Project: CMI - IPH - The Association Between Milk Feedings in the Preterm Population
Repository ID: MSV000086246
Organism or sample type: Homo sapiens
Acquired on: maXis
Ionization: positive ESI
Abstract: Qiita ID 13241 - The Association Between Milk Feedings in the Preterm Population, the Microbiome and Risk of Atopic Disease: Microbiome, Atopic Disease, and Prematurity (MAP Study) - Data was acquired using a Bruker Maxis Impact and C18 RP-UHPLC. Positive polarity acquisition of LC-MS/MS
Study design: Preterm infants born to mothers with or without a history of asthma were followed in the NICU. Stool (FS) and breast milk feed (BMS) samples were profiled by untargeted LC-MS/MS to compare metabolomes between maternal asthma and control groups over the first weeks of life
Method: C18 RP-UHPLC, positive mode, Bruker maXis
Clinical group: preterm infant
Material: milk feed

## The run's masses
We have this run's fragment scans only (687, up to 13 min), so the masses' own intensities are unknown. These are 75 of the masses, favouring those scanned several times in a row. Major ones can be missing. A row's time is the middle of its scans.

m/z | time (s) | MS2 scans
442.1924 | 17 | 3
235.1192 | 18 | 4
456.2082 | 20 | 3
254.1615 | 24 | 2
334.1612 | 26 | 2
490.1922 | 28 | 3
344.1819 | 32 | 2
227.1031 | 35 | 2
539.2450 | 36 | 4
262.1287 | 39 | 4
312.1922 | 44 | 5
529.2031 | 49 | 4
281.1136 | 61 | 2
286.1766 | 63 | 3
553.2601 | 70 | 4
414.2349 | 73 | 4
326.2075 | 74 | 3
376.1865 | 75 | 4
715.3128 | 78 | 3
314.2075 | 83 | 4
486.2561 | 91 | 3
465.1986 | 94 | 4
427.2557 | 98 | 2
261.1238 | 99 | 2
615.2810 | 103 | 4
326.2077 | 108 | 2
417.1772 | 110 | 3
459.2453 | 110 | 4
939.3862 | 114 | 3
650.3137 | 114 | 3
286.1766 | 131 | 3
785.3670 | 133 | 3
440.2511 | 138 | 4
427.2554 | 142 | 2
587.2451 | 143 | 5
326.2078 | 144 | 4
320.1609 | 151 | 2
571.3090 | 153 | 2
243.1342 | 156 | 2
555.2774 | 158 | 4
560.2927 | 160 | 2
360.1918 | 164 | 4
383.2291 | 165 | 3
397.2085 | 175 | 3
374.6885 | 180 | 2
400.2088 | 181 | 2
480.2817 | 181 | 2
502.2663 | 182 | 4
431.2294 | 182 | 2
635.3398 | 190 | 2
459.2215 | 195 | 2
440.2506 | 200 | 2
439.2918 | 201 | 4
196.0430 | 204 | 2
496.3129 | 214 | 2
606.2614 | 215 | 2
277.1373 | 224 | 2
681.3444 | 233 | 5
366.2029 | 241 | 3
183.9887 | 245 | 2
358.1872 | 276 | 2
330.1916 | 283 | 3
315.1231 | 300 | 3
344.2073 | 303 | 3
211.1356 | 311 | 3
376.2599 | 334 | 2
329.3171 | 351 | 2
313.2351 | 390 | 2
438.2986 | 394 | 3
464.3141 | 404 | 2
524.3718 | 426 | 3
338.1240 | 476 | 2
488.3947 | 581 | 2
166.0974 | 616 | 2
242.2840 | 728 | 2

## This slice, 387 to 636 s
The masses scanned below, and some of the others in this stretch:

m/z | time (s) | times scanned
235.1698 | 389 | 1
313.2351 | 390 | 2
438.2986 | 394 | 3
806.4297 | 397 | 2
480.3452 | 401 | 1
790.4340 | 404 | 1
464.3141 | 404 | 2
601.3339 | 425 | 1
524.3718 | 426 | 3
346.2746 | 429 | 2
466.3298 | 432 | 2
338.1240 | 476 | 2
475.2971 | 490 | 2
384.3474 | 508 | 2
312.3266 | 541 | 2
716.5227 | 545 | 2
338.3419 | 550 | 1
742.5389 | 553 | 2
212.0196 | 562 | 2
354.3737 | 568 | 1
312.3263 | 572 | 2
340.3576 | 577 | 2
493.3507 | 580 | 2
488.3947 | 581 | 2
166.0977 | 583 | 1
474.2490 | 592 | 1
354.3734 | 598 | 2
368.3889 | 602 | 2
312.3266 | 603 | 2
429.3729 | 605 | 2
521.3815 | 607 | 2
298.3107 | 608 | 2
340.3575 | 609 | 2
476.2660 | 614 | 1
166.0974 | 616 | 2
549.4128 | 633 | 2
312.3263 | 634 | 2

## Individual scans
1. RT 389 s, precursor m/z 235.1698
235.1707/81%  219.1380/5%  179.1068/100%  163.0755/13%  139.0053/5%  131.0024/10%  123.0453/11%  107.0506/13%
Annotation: Likely 3,5-Ditert-butyl-4-hydroxybenzaldehyde, CC(C)(C)c1cc(C=O)cc(C(C)(C)C)c1O (C15H22O2, [M+H]+).
Assigned peaks:
123.0453 C7H7O2+
163.0755 C10H11O2+
179.1068 C11H15O2+ from *c1cc(C=O)cc(C(C)(C)C)c1O
219.1380 C14H19O2+
235.1707 C15H23O2+ precursor
Ranked candidates for C15H22O2 [M+H]+:
3,5-Ditert-butyl-4-hydroxybenzaldehyde, CC(C)(C)c1cc(C=O)cc(C(C)(C)C)c1O 0.87
3,5-Di-tert-butylsalicylaldehyde, CC(C)(C)c1cc(C=O)c(O)c(C(C)(C)C)c1 0.05
other 0.08

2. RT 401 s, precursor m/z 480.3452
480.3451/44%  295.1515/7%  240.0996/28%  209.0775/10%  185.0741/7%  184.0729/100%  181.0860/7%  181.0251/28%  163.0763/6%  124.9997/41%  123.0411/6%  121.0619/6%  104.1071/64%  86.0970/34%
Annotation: C24H51NO6P+; most likely C24H50NO6P as [M+H]+. No structure assigned.
Assigned peaks:
86.0970 C5H12N+
104.1071 C5H14NO+
124.9997 C2H6O4P+
163.0763 C10H11O2+
181.0860 C10H13O3+
184.0729 C5H15NO4P+
240.0996 C8H19NO5P+
480.3451 C24H51NO6P+ precursor

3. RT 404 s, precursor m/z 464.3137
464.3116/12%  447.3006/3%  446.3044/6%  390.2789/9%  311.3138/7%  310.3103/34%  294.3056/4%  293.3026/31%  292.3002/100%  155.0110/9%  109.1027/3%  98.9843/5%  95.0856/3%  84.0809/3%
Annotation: C23H47NO6P+; most likely C23H46NO6P as [M+H]+. No structure assigned.
Assigned peaks:
98.9843 H4O4P+
155.0110 C3H8O5P+
292.3002 C20H38N+
310.3103 C20H40NO+
390.2789 C20H41NO4P+
446.3044 C23H45NO5P+
464.3116 C23H47NO6P+ precursor
Ranked candidates for C23H46NO6P [M+H]+:
CCCCCC=CCC=CCCCCCCCCNCCOP(=O)(O)OCC(O)CO (in silico) 0.14
other 0.86

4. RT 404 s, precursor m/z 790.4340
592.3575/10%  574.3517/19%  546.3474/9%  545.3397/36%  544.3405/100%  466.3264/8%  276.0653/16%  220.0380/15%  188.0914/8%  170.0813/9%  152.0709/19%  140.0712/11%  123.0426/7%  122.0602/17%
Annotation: Low-mass fragments fit 170.0813 C8H12NO3+, 152.0709 C8H10NO2+, 140.0712 C7H10NO2+, 122.0602 C7H8NO+.

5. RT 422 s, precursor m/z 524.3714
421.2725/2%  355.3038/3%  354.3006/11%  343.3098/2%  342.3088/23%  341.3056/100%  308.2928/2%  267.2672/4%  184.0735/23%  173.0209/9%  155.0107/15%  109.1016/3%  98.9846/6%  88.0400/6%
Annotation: The ion is C26H55NO7P+.
Assigned peaks:
88.0400 C3H6NO2+
98.9846 H4O4P+
155.0107 C3H8O5P+
173.0209 C3H10O6P+
184.0735 C5H15NO4P+
341.3056 C21H41O3+
354.3006 C21H40NO3+

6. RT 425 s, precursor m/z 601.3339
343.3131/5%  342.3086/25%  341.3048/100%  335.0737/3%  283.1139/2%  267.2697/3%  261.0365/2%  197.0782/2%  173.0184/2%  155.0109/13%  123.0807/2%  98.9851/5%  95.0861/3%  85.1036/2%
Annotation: Probably LPI 18:0, C27H53O12P, as [M+H]+.
Assigned peaks:
98.9851 H4O4P+
155.0109 C3H8O5P+
341.3048 C21H41O3+

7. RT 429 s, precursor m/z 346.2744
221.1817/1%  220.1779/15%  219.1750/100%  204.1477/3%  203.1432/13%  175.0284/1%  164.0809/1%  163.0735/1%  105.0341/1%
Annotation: The ion is C22H36NO2+.
Assigned peaks:
203.1432 C14H19O+
219.1750 C15H23O+

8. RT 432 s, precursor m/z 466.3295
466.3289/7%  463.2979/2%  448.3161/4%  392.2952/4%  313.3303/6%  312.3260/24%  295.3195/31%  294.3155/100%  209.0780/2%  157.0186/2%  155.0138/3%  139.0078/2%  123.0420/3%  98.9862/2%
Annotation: C23H49NO6P+; most likely C23H48NO6P as [M+H]+. No structure assigned.
Assigned peaks:
294.3155 C20H40N+
312.3260 C20H42NO+
466.3289 C23H49NO6P+ precursor
Ranked candidates for C23H48NO6P [M+H]+:
CCCCCCCCC=CCCCCCCCCNCCOP(=O)(O)OCC(O)CO (in silico) 0.09
other 0.91

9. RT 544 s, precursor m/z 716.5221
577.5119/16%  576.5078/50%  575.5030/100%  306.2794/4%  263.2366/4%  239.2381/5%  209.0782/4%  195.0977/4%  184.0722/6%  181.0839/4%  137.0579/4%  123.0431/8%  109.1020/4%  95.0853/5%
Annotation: The ion is C39H75NO8P+.
Assigned peaks:
95.0853 C7H11+
109.1020 C8H13+
239.2381 C16H31O+
575.5030 C37H67O4+

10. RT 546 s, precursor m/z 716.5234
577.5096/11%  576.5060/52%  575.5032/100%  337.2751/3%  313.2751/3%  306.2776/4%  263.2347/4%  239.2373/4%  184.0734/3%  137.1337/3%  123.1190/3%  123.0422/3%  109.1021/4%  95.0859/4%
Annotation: Level 3: PE 34:2 | C39H74NO8P | [M+H]+.
Assigned peaks:
95.0859 C7H11+
109.1021 C8H13+
239.2373 C16H31O+
575.5032 C37H67O4+

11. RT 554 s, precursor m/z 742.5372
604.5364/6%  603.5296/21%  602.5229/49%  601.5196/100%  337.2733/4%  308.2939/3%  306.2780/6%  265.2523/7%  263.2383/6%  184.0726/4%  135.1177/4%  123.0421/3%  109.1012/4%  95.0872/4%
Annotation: [M+H]+ of PE 36:3, C41H76NO8P (rule-based lipid annotation).
Assigned peaks:
135.1177 C10H15+
263.2383 C18H31O+
265.2523 C18H33O+
601.5196 C39H69O4+

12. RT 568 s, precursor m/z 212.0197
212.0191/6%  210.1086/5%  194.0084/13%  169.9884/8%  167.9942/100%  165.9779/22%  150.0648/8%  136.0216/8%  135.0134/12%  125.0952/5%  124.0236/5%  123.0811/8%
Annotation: Tentatively 2-(1,3-benzothiazol-2-ylsulfanyl)ethanol, OCCSc1nc2ccccc2s1 or a related isomer (C9H9NOS2, [M+H]+).
Assigned peaks:
135.0134 C7H5NS+•
136.0216 C7H6NS+
165.9779 C7H4NS2+
167.9942 C7H6NS2+
212.0191 C9H10NOS2+ precursor
Ranked candidates for C9H9NOS2 [M+H]+:
2-(1,3-benzothiazol-2-ylsulfanyl)ethanol, OCCSc1nc2ccccc2s1 0.42
1-(1,3-benzothiazol-2-ylsulfanyl)ethanol, CC(O)Sc1nc2ccccc2s1 0.03
2-(2,1-benzothiazol-3-ylsulfanyl)ethanol, OCCSc1snc2ccccc12 0.03
other 0.52

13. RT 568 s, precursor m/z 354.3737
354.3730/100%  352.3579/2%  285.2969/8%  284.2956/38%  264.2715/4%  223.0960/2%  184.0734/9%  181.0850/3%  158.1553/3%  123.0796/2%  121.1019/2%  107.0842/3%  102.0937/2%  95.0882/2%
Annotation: C23H48NO+; most likely C23H47NO as [M+H]+. No structure assigned.
Assigned peaks:
121.1019 C9H13+
158.1553 C9H20NO+
284.2956 C18H38NO+
354.3730 C23H48NO+ precursor

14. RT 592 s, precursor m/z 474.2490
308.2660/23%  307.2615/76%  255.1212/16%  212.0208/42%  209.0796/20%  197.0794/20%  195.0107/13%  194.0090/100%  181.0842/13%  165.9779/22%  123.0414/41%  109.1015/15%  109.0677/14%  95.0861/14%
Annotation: Low-mass fragments fit 109.1015 C8H13+, 95.0861 C7H11+.

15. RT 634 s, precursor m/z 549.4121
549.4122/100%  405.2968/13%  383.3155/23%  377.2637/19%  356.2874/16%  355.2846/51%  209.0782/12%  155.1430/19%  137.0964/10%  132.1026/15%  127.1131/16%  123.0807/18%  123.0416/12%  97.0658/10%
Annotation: Low-mass fragments fit 137.0964 C9H13O+, 132.1026 C6H14NO2+, 123.0807 C8H11O+.

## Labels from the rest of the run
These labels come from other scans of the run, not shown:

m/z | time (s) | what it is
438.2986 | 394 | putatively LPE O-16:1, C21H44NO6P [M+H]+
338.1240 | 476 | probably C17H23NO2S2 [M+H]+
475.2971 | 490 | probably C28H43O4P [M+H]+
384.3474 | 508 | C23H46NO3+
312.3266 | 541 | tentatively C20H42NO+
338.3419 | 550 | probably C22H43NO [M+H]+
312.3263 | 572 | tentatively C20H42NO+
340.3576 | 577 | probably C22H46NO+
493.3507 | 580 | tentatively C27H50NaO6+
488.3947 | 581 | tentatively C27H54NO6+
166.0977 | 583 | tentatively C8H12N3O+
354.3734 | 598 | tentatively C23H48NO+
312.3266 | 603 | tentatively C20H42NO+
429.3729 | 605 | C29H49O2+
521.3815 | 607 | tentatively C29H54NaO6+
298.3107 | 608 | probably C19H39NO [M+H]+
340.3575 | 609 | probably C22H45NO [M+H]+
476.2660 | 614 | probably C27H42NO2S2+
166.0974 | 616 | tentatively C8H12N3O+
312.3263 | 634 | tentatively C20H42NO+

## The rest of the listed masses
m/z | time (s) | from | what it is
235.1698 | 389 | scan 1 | likely 3,5-Ditert-butyl-4-hydroxybenzaldehyde, C15H22O2 [M+H]+, usually a lab contaminant
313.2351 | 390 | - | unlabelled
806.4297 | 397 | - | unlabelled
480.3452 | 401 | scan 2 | probably C24H50NO6P [M+H]+
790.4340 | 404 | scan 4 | unlabelled
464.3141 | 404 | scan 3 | probably C23H46NO6P [M+H]+
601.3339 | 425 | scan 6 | likely LPI 18:0, C27H53O12P [M+H]+
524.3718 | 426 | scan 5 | C26H55NO7P+
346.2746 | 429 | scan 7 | C22H36NO2+
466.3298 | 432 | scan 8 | probably C23H48NO6P [M+H]+
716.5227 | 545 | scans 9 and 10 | PE 34:2, C39H74NO8P [M+H]+
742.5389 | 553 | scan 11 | PE 36:3, C41H76NO8P [M+H]+
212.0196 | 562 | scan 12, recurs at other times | tentatively 2-(1,3-benzothiazol-2-ylsulfanyl)ethanol or an isomer, C9H9NOS2 [M+H]+, usually a lab contaminant (perhaps background, or a peak's tail)
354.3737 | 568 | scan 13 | probably C23H47NO [M+H]+
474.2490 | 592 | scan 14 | unlabelled
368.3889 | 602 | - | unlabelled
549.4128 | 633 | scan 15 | unlabelled